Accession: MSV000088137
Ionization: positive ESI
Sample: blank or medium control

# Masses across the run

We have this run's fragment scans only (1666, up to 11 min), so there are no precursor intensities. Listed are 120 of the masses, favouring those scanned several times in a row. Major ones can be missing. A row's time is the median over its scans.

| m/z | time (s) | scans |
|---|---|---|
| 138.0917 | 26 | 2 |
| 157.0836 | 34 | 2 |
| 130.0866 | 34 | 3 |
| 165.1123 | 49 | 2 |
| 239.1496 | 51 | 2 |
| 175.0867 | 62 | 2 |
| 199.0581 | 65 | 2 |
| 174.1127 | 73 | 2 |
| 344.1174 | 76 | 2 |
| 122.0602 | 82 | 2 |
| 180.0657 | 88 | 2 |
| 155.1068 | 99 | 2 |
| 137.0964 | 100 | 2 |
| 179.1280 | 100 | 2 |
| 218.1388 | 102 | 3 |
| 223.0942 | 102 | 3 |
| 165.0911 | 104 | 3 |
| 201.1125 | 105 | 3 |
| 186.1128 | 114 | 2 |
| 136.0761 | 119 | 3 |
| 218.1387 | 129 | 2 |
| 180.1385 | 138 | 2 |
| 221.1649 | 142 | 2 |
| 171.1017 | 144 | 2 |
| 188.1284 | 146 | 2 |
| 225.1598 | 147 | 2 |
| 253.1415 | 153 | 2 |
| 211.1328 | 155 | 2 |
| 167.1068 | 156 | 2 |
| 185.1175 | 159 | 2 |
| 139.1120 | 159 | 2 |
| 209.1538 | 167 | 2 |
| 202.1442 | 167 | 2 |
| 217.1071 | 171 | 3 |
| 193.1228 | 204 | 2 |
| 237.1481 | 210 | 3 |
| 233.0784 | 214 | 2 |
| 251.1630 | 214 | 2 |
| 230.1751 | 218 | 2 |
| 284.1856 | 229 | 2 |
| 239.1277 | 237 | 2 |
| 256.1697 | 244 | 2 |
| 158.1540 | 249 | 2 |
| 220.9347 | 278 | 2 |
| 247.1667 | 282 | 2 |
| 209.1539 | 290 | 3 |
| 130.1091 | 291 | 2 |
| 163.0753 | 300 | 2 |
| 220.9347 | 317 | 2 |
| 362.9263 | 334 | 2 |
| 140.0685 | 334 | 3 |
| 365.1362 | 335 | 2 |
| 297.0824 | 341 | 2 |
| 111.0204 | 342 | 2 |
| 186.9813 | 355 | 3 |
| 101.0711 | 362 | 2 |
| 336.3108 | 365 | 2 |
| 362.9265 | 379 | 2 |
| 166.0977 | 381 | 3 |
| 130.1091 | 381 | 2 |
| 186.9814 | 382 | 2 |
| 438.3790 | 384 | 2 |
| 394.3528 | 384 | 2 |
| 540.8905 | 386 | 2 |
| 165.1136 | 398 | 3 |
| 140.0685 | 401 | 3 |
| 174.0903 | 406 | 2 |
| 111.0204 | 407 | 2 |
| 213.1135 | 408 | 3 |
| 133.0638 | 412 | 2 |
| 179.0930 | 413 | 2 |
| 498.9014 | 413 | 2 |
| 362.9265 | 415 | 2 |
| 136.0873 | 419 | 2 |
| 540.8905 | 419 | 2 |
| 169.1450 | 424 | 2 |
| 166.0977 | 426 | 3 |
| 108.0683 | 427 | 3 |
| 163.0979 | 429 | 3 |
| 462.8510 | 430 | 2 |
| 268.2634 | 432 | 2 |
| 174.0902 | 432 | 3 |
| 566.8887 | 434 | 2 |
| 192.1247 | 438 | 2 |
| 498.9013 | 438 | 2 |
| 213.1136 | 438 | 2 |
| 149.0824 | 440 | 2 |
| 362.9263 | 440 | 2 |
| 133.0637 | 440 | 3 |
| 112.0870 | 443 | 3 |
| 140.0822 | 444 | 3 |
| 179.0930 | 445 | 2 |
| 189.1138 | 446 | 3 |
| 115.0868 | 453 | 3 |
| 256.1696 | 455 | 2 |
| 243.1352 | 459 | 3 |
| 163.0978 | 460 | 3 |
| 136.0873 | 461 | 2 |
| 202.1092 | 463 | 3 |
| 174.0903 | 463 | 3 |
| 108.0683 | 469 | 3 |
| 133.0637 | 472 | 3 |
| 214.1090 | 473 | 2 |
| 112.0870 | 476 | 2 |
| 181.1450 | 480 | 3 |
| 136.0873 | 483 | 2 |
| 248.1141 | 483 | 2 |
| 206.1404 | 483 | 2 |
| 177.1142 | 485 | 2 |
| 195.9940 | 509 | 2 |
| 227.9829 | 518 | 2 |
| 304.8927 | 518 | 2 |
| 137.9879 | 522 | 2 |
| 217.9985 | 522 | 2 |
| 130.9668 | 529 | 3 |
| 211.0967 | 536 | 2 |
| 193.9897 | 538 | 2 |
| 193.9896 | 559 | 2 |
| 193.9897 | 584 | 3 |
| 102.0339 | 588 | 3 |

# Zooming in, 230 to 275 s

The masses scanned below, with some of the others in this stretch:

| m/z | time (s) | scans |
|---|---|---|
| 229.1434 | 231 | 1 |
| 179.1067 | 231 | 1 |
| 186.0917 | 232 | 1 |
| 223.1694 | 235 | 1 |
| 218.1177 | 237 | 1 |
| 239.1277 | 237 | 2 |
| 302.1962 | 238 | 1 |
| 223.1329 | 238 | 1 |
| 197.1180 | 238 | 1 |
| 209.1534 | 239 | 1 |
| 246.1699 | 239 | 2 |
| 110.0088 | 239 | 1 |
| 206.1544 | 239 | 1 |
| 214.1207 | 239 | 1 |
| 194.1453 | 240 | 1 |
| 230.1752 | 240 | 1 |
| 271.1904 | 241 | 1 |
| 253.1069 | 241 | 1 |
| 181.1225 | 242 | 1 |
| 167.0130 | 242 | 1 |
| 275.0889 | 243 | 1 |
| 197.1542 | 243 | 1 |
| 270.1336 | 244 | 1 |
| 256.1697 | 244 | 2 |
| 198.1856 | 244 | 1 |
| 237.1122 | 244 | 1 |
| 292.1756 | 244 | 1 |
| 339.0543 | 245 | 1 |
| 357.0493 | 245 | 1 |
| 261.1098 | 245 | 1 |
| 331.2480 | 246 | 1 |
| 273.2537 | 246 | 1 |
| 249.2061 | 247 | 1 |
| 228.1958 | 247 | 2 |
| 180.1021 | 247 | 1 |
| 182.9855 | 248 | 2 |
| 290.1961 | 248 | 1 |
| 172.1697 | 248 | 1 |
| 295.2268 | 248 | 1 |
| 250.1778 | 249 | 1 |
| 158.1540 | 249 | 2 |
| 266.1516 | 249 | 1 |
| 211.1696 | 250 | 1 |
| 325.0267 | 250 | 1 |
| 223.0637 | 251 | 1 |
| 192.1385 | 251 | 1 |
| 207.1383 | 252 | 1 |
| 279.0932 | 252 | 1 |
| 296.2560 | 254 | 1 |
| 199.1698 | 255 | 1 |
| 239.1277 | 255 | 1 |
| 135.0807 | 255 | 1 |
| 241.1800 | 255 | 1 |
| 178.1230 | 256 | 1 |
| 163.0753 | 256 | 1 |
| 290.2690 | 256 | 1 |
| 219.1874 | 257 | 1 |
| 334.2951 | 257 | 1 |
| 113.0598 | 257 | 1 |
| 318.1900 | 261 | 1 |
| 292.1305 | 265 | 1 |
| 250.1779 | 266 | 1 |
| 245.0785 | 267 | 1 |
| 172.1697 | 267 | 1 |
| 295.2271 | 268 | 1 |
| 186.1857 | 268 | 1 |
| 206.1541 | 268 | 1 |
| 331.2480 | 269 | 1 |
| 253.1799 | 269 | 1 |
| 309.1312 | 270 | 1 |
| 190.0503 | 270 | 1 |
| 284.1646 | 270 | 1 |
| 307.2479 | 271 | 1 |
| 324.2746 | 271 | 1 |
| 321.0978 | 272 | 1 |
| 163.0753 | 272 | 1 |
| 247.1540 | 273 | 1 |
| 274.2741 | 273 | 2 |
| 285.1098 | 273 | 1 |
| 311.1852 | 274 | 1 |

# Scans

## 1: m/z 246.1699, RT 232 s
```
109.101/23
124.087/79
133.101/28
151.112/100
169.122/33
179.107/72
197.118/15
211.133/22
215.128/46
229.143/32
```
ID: C12H24NO4+; most likely C12H20O4 as [M+NH4]+. No structure assigned. Confidence 1.00.
Peak formulas, by exact mass:
- 109.101 C8H13+ (loss of C4H11NO4)
- 133.101 C10H13+
- 151.112 C10H15O+
- 169.122 C10H17O2+ (loss of C2H7NO2)
- 179.107 C11H15O2+
- 197.118 C11H17O3+
- 211.133 C12H19O3+ (loss of H2O + NH3)
- 215.128 C11H19O4+ (loss of CH5N)
- 229.143 C12H21O4+ (loss of NH3)

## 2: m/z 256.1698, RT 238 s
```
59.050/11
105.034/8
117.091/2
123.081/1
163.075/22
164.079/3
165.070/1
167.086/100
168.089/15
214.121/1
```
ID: Ion formula C17H22NO+; adduct and structure open. Confidence 1.00.
Peak formulas, by exact mass:
- 59.050 C3H7O+ (loss of C14H15N)
- 105.034 C7H5O+ (loss of C10H17N)
- 167.086 C13H11+ (loss of C4H11NO)

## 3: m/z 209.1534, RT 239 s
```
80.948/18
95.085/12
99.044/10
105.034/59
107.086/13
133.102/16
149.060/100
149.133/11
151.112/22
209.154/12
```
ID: Best ion formula, uncertain: C13H21O2+. Confidence 0.67.
Peak formulas, by exact mass:
- 95.085 C7H11+ (loss of C6H10O2)
- 99.044 C5H7O2+ (loss of C8H14)
- 105.034 C7H5O+
- 107.086 C8H11+ (loss of C5H10O2)
- 133.102 C10H13+ (loss of C3H8O2)
- 149.133 C11H17+ (loss of C2H4O2)
- 151.112 C10H15O+ (loss of C3H6O)
- 209.154 precursor

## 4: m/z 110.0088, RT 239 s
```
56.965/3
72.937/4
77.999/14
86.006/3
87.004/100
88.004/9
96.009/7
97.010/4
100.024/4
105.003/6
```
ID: Likely magnesium adduct ion: MgC3H4NO2+. Confidence 0.94.

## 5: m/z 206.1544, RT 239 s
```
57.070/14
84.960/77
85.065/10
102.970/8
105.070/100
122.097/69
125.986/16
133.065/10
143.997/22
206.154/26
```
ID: C13H20NO+; most likely C13H19NO as [M+H]+. No structure assigned. Confidence 0.99.
Peak formulas, by exact mass:
- 57.070 C4H9+ (loss of C9H11NO)
- 85.065 C5H9O+ (loss of C8H11N)
- 105.070 C8H9+ (loss of C5H11NO)
- 122.097 C8H12N+ (loss of C5H8O)
- 133.065 C9H9O+ (loss of C4H11N)
- 206.154 precursor

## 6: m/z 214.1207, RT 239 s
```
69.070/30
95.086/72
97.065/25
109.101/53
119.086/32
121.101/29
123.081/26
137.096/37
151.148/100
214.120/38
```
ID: Ion formula C12H17NNaO+; adduct and structure open. Another ion of the same compound would help confirm this. Confidence 0.91.
Peak formulas, by exact mass:
- 69.070 C5H9+ (loss of C7H8NNaO)
- 95.086 C7H11+ (loss of C5H6NNaO)
- 97.065 C6H9O+ (loss of C6H8NNa)
- 109.101 C8H13+ (loss of C4H4NNaO)
- 119.086 C9H11+ (loss of C3H6NNaO)
- 121.101 C9H13+ (loss of C3H4NNaO)
- 123.081 C8H11O+ (loss of C4H6NNa)
- 137.096 C9H13O+ (loss of C3H4NNa)
- 214.120 precursor

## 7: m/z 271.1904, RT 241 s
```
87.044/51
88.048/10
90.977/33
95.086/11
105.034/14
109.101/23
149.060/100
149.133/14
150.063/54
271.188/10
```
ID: Best ion formula, uncertain: C15H27O4+. Confidence 0.83.
Peak formulas, by exact mass:
- 87.044 C4H7O2+ (loss of C11H20O2)
- 95.086 C7H11+ (loss of C8H16O4)
- 105.034 C7H5O+
- 109.101 C8H13+ (loss of C7H14O4)
- 149.060 C9H9O2+
- 149.133 C11H17+ (loss of C4H10O4)
- 271.188 precursor

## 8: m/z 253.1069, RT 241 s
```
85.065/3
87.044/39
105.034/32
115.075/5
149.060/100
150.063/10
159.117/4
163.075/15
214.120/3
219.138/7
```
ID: C13H17O5+; most likely C13H16O5 as [M+H]+. No structure assigned. Confidence 0.95. Class: Benzene and substituted derivatives.
Peak formulas, by exact mass:
- 87.044 C4H7O2+ (loss of C9H10O3)
- 105.034 C7H5O+ (loss of C6H12O4)
- 115.075 C6H11O2+ (loss of C7H6O3)
- 149.060 C9H9O2+ (loss of C4H8O3)
- 163.075 C10H11O2+ (loss of C3H6O3)

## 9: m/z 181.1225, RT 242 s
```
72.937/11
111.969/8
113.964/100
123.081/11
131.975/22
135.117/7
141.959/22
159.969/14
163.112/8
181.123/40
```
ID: Best ion formula, uncertain: C11H17O2+. Another ion of the same compound would help confirm this. Some main peaks are unassigned, so the spectrum may be mixed.

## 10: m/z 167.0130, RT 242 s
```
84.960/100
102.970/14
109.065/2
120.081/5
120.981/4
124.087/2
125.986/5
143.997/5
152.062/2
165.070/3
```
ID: Likely inorganic or metal-containing ion. Confidence 0.80.

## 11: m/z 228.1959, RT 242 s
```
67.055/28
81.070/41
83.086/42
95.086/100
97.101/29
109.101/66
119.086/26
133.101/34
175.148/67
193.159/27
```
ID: Ion formula C13H26NO2+; adduct and structure open. Confidence 1.00.
Peak formulas, by exact mass:
- 67.055 C5H7+ (loss of C8H19NO2)
- 81.070 C6H9+ (loss of C7H17NO2)
- 83.086 C6H11+ (loss of C7H15NO2)
- 95.086 C7H11+ (loss of C6H15NO2)
- 97.101 C7H13+ (loss of C6H13NO2)
- 109.101 C8H13+ (loss of C5H13NO2)
- 119.086 C9H11+
- 133.101 C10H13+
- 175.148 C13H19+ (loss of 2 H2O + NH3)
- 193.159 C13H21O+ (loss of H2O + NH3)

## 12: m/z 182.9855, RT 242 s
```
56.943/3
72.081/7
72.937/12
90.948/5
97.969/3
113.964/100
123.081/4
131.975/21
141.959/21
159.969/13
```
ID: Likely inorganic or metal-containing ion. Confidence 0.80.

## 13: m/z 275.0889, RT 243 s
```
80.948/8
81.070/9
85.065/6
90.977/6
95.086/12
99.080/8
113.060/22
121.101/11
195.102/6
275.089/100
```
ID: Appears at about the same time as scan 8, and together they fit one molecule, C13H16O5, as [M+H]+ there and [M+Na]+ here. The ion is then C13H16NaO5+.
Peak formulas, by exact mass:
- 81.070 C6H9+ (loss of C7H7NaO5)
- 85.065 C5H9O+ (loss of C8H7NaO4)
- 95.086 C7H11+ (loss of C6H5NaO5)
- 99.080 C6H11O+ (loss of C7H5NaO4)
- 113.060 C6H9O2+ (loss of C7H7NaO3)
- 121.101 C9H13+ (loss of C4H3NaO5)
- 195.102 C11H15O3+ (loss of C2HNaO2)
- 275.089 precursor

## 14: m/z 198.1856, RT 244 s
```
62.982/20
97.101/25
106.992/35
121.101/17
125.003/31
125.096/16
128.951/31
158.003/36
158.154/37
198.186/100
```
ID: Best ion formula, uncertain: C12H24NO+. This spectrum alone may not be enough to confirm it.

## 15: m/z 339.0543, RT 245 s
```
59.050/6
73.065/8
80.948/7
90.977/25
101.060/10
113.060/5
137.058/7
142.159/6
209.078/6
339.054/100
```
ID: Fragments with one fitting formula: 73.065 C4H9O+, 59.050 C3H7O+.

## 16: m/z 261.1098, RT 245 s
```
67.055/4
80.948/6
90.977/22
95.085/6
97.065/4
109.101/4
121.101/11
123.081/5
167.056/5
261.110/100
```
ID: C13H18NaO4+; most likely C13H18O4 as [M+Na]+. No structure assigned. Confidence 0.90. Class: Benzene and substituted derivatives. Another ion of the same compound would help confirm this.
Peak formulas, by exact mass:
- 67.055 C5H7+ (loss of C8H11NaO4)
- 95.085 C7H11+ (loss of C6H7NaO4)
- 97.065 C6H9O+ (loss of C7H9NaO3)
- 109.101 C8H13+ (loss of C5H5NaO4)
- 121.101 C9H13+ (loss of C4H5NaO4)
- 123.081 C8H11O+ (loss of C5H7NaO3)
- 261.110 precursor

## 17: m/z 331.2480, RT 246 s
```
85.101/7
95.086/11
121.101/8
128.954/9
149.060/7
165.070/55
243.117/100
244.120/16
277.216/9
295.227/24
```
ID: C18H35O5+; most likely C18H34O5 as [M+H]+. No structure assigned. Some main peaks are unassigned, so the spectrum may be mixed.

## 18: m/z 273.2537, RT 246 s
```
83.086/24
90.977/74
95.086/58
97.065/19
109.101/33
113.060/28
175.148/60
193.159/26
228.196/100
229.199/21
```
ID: Precursor loses C2H7N to 228.196. Fragments with one fitting formula: 109.101 C8H13+, 95.086 C7H11+, 83.086 C6H11+.

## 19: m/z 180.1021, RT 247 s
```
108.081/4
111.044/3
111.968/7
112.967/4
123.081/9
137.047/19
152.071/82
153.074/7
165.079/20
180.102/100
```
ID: [M+H]+ of C10H13NO2; a weak lead is ethyl 4-(methylamino)benzoate, CCOC(=O)c1ccc(NC)cc1 or something close to it. Confidence 0.51.
Peak formulas, by exact mass:
- 108.081 C7H10N+ (loss of C3H4O2)
- 111.044 C6H7O2+ (loss of C4H7N)
- 123.081 C8H11O+ (loss of C2H3NO)
- 137.047 C7H7NO2+•
- 152.071 C8H10NO2+ (loss of C2H4)
- 165.079 C9H11NO2+•
- 180.102 precursor
Structure candidates for C10H13NO2 [M+H]+, most likely first:
- ethyl 4-(methylamino)benzoate, CCOC(=O)c1ccc(NC)cc1: 35%
- none of these: 65%

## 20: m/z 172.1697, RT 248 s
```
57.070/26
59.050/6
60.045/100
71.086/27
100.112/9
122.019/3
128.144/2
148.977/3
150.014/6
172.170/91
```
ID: C10H22NO+; most likely C10H21NO as [M+H]+. No structure assigned. Confidence 0.97.
Peak formulas, by exact mass:
- 57.070 C4H9+ (loss of C6H13NO)
- 59.050 C3H7O+ (loss of C7H15N)
- 60.045 C2H6NO+ (loss of C8H16)
- 71.086 C5H11+ (loss of C5H11NO)
- 100.112 C6H14N+ (loss of C4H8O)
- 172.170 precursor
Structure candidates for C10H21NO [M+H]+, most likely first:
- N-octan-3-ylacetamide, CCCCCC(CC)NC(C)=O: 10%
- none of these: 90%

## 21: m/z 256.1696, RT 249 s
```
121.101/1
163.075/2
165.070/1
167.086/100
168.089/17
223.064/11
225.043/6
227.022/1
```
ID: Ion formula C17H22NO+; adduct and structure open. Confidence 0.99. Class: Benzene and substituted derivatives.
Peak formulas, by exact mass:
- 167.086 C13H11+ (loss of C4H11NO)

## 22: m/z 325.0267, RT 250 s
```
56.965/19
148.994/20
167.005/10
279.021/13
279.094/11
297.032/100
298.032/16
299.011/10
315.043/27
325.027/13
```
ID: Likely calcium adduct ion: CaC9H17O8S+. Confidence 0.63.

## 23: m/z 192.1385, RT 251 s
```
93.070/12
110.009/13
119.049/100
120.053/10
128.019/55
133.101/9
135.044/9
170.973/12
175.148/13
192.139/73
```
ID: Ion formula C12H18NO+; adduct and structure open. Confidence 1.00.
Peak formulas, by exact mass:
- 93.070 C7H9+ (loss of C5H9NO)
- 119.049 C8H7O+ (loss of C4H11N)
- 133.101 C10H13+ (loss of C2H5NO)
- 192.139 precursor

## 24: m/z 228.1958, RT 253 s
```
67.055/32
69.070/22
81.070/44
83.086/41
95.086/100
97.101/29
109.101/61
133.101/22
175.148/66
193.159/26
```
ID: Ion formula C13H26NO2+; adduct and structure open. Confidence 1.00.
Peak formulas, by exact mass:
- 67.055 C5H7+ (loss of C8H19NO2)
- 69.070 C5H9+ (loss of C8H17NO2)
- 81.070 C6H9+ (loss of C7H17NO2)
- 83.086 C6H11+ (loss of C7H15NO2)
- 95.086 C7H11+ (loss of C6H15NO2)
- 97.101 C7H13+ (loss of C6H13NO2)
- 109.101 C8H13+ (loss of C5H13NO2)
- 133.101 C10H13+
- 175.148 C13H19+ (loss of 2 H2O + NH3)
- 193.159 C13H21O+ (loss of H2O + NH3)

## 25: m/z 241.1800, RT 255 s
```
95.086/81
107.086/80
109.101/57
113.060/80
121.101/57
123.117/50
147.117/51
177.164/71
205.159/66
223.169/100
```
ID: Precursor loses H2O to 223.169, 2 H2O to 205.159, CH2O2 + H2O to 177.164. Fragments with one fitting formula: 123.117 C9H15+, 121.101 C9H13+, 109.101 C8H13+, 107.086 C8H11+, 95.086 C7H11+.

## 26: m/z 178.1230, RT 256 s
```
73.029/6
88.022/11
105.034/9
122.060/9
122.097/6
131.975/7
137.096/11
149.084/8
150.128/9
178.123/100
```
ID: Ion formula C11H16NO+; adduct and structure open. Confidence 0.99.
Peak formulas, by exact mass:
- 105.034 C7H5O+ (loss of C4H11N)
- 122.060 C7H8NO+ (loss of C4H8)
- 122.097 C8H12N+ (loss of C3H4O)
- 137.096 C9H13O+ (loss of C2H3N)
- 149.084 C9H11NO+•
- 150.128 C10H16N+ (loss of CO)
- 178.123 precursor

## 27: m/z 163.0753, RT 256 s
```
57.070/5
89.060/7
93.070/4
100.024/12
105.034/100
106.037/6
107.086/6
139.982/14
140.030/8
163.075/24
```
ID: Ion formula C10H11O2+; adduct and structure open. Confidence 0.94.
Peak formulas, by exact mass:
- 105.034 C7H5O+ (loss of C3H6O)
- 107.086 C8H11+ (loss of C2O2)
- 163.075 precursor

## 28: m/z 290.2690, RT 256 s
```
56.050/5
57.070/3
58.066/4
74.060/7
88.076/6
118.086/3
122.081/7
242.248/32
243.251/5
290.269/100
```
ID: Ion formula C16H36NO3+; adduct and structure open. Confidence 0.99.
Peak formulas, by exact mass:
- 56.050 C3H6N+
- 57.070 C4H9+
- 58.066 C3H8N+
- 74.060 C3H8NO+
- 88.076 C4H10NO+
- 118.086 C5H12NO2+ (loss of C11H24O)
- 122.081 C4H12NO3+ (loss of C12H24)
- 242.248 C15H32NO+ (loss of CH4O2)
- 290.269 precursor

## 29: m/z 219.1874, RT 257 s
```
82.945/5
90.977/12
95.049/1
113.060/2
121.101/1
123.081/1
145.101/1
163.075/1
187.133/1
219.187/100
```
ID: Fragments with one fitting formula: 121.101 C9H13+.

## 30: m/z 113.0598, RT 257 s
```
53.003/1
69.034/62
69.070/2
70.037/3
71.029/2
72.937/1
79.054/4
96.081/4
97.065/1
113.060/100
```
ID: Ion formula C6H9O2+; adduct and structure open. Confidence 1.00.
Peak formulas, by exact mass:
- 69.034 C4H5O+ (loss of C2H4O)
- 113.060 precursor
Structure candidates for C6H10O3 [M+H-H2O]+, most likely first:
- (Hydroxyethyl)methacrylate, C=C(C)C(=O)OCCO: 38%
- none of these: 62%

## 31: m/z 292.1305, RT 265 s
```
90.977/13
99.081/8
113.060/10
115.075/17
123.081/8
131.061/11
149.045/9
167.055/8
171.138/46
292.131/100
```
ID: Ion formula C17H19NNaO2+; adduct and structure open. Another ion of the same compound would help confirm this.

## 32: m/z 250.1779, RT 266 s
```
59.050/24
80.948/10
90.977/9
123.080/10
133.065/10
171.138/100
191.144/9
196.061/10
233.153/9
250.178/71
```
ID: Ion formula C13H25NNaO2+; adduct and structure open. Another ion of the same compound would help confirm this. Confidence 0.98.
Peak formulas, by exact mass:
- 59.050 C3H7O+ (loss of C10H18NNaO)
- 123.080 C8H11O+
- 171.138 C10H19O2+ (loss of C3H6NNa)
- 191.144 C13H19O+
- 250.178 precursor

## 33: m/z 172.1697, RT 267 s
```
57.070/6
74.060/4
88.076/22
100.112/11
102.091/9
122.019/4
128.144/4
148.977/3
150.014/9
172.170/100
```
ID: C10H22NO+; most likely C10H21NO as [M+H]+. No structure assigned. Confidence 0.95.
Peak formulas, by exact mass:
- 57.070 C4H9+ (loss of C6H13NO)
- 74.060 C3H8NO+ (loss of C7H14)
- 88.076 C4H10NO+ (loss of C6H12)
- 100.112 C6H14N+ (loss of C4H8O)
- 102.091 C5H12NO+ (loss of C5H10)
- 128.144 C8H18N+ (loss of C2H4O)
- 172.170 precursor
Structure candidates for C10H21NO [M+H]+, most likely first:
- N,N-Dimethyloctanamide, CCCCCCCC(=O)N(C)C: 8%
- N-pentylpentanamide, CCCCCNC(=O)CCCC: 5%
- Decanamide, CCCCCCCCCC(N)=O: 5%
- none of these: 82%

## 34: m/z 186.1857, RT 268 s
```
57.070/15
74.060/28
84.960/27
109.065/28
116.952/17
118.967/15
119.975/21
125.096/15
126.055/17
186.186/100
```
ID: Best ion formula, uncertain: C11H24NO+. Some main peaks are unassigned, so the spectrum may be mixed.

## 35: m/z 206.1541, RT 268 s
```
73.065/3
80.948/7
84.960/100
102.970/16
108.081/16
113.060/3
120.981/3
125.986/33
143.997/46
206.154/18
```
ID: Best ion formula, uncertain: C13H20NO+. This spectrum alone may not be enough to confirm it. Some main peaks are unassigned, so the spectrum may be mixed.

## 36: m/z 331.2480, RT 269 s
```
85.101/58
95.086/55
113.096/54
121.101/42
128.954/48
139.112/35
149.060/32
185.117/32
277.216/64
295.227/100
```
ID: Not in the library, but it fragments like FA 18:1;O2 offset by +15.9949 = +O. 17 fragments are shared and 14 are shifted. Formula C18H34O5, [M+H]+. The formula is firmer than the structure.
Peak formulas, by exact mass:
- 85.101 C6H13+
- 95.086 C7H11+
- 113.096 C7H13O+
- 121.101 C9H13+
- 139.112 C9H15O+ (loss of C9H20O4)
- 149.060 C9H9O2+
- 277.216 C18H29O2+ (loss of 3 H2O)
- 295.227 C18H31O3+ (loss of 2 H2O)

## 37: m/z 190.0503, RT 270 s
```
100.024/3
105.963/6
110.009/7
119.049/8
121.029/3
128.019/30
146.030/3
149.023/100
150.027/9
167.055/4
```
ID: Best ion formula, uncertain: C10H8NO3+. Confidence 0.53.
Peak formulas, by exact mass:
- 119.049 C8H7O+ (loss of C2HNO2)
- 149.023 C8H5O3+ (loss of C2H3N)

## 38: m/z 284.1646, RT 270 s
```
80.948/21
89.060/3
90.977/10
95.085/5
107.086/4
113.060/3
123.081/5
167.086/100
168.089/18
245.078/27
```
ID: Ion formula C18H22NO2+; adduct and structure open. Confidence 0.95.
Peak formulas, by exact mass:
- 95.085 C7H11+ (loss of C11H11NO2)
- 123.081 C8H11O+ (loss of C10H11NO)
- 167.086 C13H11+ (loss of C5H11NO2)
Structure candidates for C18H18O2 [M+NH4]+, most likely first:
- benzhydryl 3-methylbut-2-enoate, CC(C)=CC(=O)OC(c1ccccc1)c1ccccc1: 15%
- CC=C(C)C(=O)OC(c1ccccc1)c1ccccc1 (in silico): 4%
- none of these: 81%

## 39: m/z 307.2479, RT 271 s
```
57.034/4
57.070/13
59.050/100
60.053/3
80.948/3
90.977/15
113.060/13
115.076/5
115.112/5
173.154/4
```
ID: C16H35O5+; most likely C16H34O5 as [M+H]+. No structure assigned. Confidence 0.94. Class: Organooxygen compounds.
Peak formulas, by exact mass:
- 57.070 C4H9+
- 59.050 C3H7O+
- 113.060 C6H9O2+
- 115.076 C6H11O2+
- 115.112 C7H15O+ (loss of C9H20O4)
- 173.154 C10H21O2+ (loss of C6H14O3)

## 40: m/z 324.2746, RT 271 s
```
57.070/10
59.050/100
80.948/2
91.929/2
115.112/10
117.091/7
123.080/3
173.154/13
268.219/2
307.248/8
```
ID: Comes out with scan 39, and the two masses fit one molecule, C16H34O5, as [M+H]+ there and [M+NH4]+ here. So this ion is probably C16H38NO5+.
Peak formulas, by exact mass:
- 57.070 C4H9+
- 59.050 C3H7O+
- 115.112 C7H15O+
- 117.091 C6H13O2+
- 173.154 C10H21O2+
- 307.248 C16H35O5+ (loss of NH3)

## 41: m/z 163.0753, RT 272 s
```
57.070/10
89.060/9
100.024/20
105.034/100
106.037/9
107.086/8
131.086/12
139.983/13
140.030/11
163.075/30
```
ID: Ion formula C10H11O2+; adduct and structure open. Confidence 0.94.
Peak formulas, by exact mass:
- 105.034 C7H5O+ (loss of C3H6O)
- 107.086 C8H11+ (loss of C2O2)
- 163.075 precursor
Structure candidates, most likely first:
- 3-hydroxypropyl benzoate, O=C(OCCCO)c1ccccc1 as [M+H-H2O]+: 5%
- Benzoylacetone, CC(=O)CC(=O)c1ccccc1 as [M+H]+: 5%
- Allyl benzoate, C=CCOC(=O)c1ccccc1 as [M+H]+: 4%
- none of these: 86%

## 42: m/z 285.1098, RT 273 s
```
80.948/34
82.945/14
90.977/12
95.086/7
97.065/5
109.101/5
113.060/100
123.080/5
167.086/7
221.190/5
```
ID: [M+K]+ of C12H22O5; best candidate, uncertain: dibutyl (s)-malate, CCCCOC(=O)CC(O)C(=O)OCCCC. Another ion of the same compound would help confirm this. Confidence 0.59.
Peak formulas, by exact mass:
- 95.086 C7H11+ (loss of C5H11KO5)
- 97.065 C6H9O+ (loss of C6H13KO4)
- 109.101 C8H13+ (loss of C4H9KO5)
- 113.060 C6H9O2+ (loss of C6H13KO3)
- 123.080 C8H11O+

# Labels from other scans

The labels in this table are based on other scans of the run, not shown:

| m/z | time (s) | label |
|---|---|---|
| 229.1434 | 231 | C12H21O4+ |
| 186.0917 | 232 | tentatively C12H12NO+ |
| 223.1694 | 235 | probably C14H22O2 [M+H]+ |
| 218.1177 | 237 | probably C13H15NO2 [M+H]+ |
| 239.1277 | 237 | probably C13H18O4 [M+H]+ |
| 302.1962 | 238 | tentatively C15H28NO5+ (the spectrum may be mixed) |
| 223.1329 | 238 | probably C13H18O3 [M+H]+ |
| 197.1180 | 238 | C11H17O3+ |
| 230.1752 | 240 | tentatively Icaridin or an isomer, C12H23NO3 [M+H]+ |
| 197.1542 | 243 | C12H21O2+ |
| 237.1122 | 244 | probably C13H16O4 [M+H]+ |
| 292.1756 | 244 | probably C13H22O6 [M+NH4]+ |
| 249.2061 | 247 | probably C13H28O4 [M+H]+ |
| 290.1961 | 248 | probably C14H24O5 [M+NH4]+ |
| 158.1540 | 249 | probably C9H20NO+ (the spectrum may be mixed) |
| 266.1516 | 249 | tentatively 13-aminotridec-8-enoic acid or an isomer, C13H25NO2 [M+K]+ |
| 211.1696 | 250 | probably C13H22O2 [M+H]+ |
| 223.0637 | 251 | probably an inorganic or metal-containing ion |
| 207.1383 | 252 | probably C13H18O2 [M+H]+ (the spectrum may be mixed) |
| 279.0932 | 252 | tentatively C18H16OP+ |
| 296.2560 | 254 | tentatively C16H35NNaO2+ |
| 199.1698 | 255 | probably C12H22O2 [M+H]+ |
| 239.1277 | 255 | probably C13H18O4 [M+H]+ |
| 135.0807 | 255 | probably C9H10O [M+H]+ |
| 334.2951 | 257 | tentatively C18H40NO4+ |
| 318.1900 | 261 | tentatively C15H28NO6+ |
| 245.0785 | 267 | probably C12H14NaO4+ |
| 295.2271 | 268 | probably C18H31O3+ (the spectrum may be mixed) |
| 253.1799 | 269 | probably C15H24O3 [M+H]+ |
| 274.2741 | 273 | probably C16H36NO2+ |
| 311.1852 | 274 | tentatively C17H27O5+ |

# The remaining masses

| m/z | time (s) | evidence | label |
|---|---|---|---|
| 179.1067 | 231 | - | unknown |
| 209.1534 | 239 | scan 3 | tentatively C13H21O2+ |
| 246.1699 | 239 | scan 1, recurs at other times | probably C12H20O4 [M+NH4]+ (perhaps background, or a peak's tail) |
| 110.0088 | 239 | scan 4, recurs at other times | probably a magnesium adduct ion (perhaps background, or a peak's tail) |
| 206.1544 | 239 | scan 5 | probably C13H19NO [M+H]+ |
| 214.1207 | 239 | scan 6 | probably C12H17NNaO+ |
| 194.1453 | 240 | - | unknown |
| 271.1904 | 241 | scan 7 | tentatively C15H27O4+ |
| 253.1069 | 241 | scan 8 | probably C13H16O5 [M+H]+ |
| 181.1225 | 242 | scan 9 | tentatively C11H17O2+ (the spectrum may be mixed) |
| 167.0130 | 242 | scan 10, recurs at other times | probably an inorganic or metal-containing ion (perhaps background, or a peak's tail) |
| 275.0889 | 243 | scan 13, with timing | probably [M+Na]+ of the molecule that gives 253.1069 (C13H16O5) |
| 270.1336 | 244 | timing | probably [M+NH4]+ of the molecule that gives 253.1069 (C13H16O5) |
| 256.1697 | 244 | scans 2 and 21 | C17H22NO+ |
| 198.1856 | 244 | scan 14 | tentatively C12H24NO+ |
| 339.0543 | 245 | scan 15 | unknown |
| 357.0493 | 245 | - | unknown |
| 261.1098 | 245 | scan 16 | probably C13H18O4 [M+Na]+ |
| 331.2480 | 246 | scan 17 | probably C18H34O5 [M+H]+ (the spectrum may be mixed) |
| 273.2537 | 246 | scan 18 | unknown |
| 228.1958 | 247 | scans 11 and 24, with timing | probably [M+H]+ of the molecule that gives 266.1516 (tentatively 13-aminotridec-8-enoic acid or an isomer) |
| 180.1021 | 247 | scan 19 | tentatively ethyl 4-(methylamino)benzoate or an isomer, C10H13NO2 [M+H]+ |
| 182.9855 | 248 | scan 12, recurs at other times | probably an inorganic or metal-containing ion (perhaps background, or a peak's tail) |
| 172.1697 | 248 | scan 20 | probably C10H21NO [M+H]+ |
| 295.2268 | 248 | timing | probably [M+H-2H2O]+ of the molecule that gives 331.2480 (C18H34O5) |
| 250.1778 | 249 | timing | probably [M+Na]+ of the molecule that gives 266.1516 (tentatively 13-aminotridec-8-enoic acid or an isomer) |
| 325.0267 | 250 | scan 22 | probably a calcium adduct ion |
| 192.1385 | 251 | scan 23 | C12H18NO+ |
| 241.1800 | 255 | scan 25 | unknown |
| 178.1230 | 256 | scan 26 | C11H16NO+ |
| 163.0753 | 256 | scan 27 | C10H11O2+ |
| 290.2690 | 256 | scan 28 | C16H36NO3+ |
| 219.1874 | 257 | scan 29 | unknown |
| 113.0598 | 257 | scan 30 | C6H9O2+ |
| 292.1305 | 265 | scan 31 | probably C17H19NNaO2+ |
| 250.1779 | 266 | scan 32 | probably C13H25NNaO2+ |
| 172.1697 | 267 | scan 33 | probably C10H21NO [M+H]+ |
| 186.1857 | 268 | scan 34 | tentatively C11H24NO+ (the spectrum may be mixed) |
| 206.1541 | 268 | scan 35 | tentatively C13H20NO+ (the spectrum may be mixed) |
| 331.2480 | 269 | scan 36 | probably C18H34O5 [M+H]+ |
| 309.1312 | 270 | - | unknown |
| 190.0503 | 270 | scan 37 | tentatively C10H8NO3+ |
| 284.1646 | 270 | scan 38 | C18H22NO2+ |
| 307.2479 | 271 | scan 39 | probably C16H34O5 [M+H]+ |
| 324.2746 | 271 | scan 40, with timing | probably [M+NH4]+ of the molecule that gives 307.2479 (C16H34O5) |
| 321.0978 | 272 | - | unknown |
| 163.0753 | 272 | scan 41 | C10H11O2+ |
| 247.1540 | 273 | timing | probably [M+H]+ of the molecule that gives 285.1098 (tentatively dibutyl (s)-malate), usually a lab contaminant |
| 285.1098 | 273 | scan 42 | tentatively dibutyl (s)-malate, C12H22O5 [M+K]+, usually a lab contaminant |

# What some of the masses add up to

- At 241 s, 3 masses probably come from one molecule, C13H16O5: 253.1069 [M+H]+, 275.0889 [M+Na]+ and 270.1336 [M+NH4]+.
- At 246 s, 2 masses probably come from one molecule, C18H34O5: 331.2480 [M+H]+ and 295.2268 [M+H-2H2O]+.
- At 249 s, 3 masses probably come from one molecule, tentatively 13-aminotridec-8-enoic acid or an isomer (C13H25NO2): 266.1516 [M+K]+, 228.1958 [M+H]+ and 250.1778 [M+Na]+.
- At 271 s, 2 masses probably come from one molecule, C16H34O5: 307.2479 [M+H]+ and 324.2746 [M+NH4]+.
- At 273 s, 2 masses probably come from one molecule, tentatively dibutyl (s)-malate (C12H22O5), usually a lab contaminant: 285.1098 [M+K]+ and 247.1540 [M+H]+.